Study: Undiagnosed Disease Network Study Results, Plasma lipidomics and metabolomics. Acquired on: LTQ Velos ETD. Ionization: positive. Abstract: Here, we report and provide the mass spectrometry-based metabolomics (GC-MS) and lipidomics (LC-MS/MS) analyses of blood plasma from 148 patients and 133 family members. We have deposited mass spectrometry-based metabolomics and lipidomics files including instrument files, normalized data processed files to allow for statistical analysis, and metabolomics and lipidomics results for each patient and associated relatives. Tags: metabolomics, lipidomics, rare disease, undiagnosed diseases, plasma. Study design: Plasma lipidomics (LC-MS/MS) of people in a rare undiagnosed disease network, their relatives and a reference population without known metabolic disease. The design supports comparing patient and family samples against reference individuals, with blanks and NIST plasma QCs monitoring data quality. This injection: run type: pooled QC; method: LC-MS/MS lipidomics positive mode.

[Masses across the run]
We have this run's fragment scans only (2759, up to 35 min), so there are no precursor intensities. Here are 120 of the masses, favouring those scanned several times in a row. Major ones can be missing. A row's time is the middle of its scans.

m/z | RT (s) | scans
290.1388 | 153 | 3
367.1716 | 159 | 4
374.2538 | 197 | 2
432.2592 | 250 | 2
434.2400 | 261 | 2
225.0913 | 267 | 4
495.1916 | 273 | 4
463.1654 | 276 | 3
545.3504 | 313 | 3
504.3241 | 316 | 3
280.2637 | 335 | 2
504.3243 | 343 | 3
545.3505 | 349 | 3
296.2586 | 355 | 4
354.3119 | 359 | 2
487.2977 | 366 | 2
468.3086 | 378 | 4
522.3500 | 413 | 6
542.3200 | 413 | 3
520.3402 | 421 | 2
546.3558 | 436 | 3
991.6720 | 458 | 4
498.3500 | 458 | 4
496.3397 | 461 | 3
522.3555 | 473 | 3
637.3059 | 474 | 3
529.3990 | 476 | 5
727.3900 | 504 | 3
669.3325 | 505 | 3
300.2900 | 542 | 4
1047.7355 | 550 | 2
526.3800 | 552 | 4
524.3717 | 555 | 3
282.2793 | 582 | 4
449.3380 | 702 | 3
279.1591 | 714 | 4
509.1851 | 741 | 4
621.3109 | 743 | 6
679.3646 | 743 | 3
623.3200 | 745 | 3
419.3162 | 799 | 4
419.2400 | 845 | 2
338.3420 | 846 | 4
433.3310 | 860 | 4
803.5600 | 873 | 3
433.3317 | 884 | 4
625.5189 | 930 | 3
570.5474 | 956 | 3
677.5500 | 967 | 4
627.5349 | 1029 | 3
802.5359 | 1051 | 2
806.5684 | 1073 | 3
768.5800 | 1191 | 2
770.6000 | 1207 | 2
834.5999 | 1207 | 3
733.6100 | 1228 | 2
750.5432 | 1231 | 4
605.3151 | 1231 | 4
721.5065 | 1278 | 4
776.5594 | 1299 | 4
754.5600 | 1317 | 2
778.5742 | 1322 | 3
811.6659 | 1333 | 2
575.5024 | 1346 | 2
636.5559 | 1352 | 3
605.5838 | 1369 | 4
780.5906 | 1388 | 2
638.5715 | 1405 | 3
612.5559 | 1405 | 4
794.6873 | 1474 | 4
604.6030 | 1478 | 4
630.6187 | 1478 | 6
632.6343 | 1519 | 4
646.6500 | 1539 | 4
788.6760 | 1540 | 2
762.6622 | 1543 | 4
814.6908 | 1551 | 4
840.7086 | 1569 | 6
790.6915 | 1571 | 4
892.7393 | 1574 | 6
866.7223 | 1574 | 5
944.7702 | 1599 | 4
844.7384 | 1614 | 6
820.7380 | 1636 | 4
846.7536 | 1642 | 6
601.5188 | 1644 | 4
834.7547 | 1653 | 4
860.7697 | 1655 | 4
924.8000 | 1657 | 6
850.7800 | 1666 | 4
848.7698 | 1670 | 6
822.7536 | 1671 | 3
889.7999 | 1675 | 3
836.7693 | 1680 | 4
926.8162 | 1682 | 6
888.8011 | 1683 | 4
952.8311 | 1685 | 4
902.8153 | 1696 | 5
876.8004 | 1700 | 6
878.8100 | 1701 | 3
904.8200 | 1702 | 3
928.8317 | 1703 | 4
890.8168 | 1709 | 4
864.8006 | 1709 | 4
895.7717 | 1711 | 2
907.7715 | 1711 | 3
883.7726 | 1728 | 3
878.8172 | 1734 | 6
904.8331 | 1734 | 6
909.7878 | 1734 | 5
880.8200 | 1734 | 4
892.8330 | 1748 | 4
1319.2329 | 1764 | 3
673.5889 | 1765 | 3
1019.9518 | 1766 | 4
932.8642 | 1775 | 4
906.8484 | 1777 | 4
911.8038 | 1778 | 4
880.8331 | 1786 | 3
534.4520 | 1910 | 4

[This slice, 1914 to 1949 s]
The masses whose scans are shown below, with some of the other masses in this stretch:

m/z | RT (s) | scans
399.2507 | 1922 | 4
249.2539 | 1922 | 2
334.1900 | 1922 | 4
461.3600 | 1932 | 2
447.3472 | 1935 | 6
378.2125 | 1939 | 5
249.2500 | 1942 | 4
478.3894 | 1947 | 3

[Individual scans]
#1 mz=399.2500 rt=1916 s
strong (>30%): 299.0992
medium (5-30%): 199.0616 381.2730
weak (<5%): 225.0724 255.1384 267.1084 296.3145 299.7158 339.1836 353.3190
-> Ion formula C18H40O7P+; adduct and structure open. This scan alone may not settle the call. Some main peaks are unassigned, so the spectrum may be mixed.

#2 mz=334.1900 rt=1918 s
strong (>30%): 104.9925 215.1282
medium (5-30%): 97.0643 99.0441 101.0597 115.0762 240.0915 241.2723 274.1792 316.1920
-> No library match. No confident formula. Fragments with one fitting formula: 101.0597 C5H9O2+, 99.0441 C5H7O2+.

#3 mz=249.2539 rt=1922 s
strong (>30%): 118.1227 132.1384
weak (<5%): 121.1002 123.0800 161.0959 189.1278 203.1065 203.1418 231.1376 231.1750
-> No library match. No confident formula. Fragments with one fitting formula: 132.1384 C7H18NO+, 118.1227 C6H16NO+.

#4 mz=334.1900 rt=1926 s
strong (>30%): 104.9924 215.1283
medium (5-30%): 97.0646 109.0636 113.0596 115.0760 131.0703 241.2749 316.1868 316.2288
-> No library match. No confident formula. Fragments with one fitting formula: 131.0703 C6H11O3+, 115.0760 C6H11O2+, 113.0596 C6H9O2+, 97.0646 C6H9O+.

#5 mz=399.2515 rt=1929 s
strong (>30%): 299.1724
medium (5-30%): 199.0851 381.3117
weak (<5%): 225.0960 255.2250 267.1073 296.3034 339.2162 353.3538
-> Ion formula C18H40O7P+; adduct and structure open. This scan alone may not settle the call. Some main peaks are unassigned, so the spectrum may be mixed.

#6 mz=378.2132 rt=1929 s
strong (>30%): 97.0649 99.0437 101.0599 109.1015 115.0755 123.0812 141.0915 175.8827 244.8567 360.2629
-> Ion formula probably C17H32NO8+. This scan alone may not settle the call.
Annotated peaks: 97.0649: C6H9O+ | 99.0437: C5H7O2+ | 101.0599: C5H9O2+ | 109.1015: C8H13+ | 115.0755: C6H11O2+ | 123.0812: C8H11O+ | 141.0915: C8H13O2+

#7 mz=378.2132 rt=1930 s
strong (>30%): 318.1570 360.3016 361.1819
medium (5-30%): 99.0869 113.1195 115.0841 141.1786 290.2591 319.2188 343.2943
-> Ion formula probably C17H32NO8+. This scan alone may not settle the call.

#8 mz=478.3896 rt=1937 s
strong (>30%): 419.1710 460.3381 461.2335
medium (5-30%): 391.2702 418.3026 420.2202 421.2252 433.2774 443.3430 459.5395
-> Ion formula probably C29H52NO4+.

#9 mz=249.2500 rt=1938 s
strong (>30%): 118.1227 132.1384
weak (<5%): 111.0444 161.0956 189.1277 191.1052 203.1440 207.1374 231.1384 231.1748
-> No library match. No confident formula.

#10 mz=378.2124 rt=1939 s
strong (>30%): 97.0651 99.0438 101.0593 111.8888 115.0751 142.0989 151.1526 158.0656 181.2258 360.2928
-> Likely formula C17H28O8 ([M+NH4]+, ion C17H32NO8+). This scan alone may not settle the call.
Annotated peaks: 97.0651: C6H9O+ | 99.0438: C5H7O2+ | 101.0593: C5H9O2+ | 115.0751: C6H11O2+

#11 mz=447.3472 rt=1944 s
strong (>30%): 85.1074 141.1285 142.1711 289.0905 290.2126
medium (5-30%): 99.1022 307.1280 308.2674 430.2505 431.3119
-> Ion formula probably C28H47O4+. This scan alone may not settle the call. Some main peaks are unassigned, so the spectrum may be mixed.

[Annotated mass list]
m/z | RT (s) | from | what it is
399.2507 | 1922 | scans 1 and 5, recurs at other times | probably C18H40O7P+ (the spectrum may be mixed) (perhaps background, or a peak's tail)
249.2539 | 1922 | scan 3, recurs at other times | unknown (perhaps background, or a peak's tail)
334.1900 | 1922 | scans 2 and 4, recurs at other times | unknown (perhaps background, or a peak's tail)
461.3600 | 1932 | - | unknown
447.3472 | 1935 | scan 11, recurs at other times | tentatively C28H47O4+ (the spectrum may be mixed) (perhaps background, or a peak's tail)
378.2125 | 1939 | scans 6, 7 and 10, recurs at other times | probably C17H28O8 [M+NH4]+ (perhaps background, or a peak's tail)
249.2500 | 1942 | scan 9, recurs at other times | unknown (perhaps background, or a peak's tail)
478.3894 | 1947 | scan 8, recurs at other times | tentatively C29H52NO4+ (perhaps background, or a peak's tail)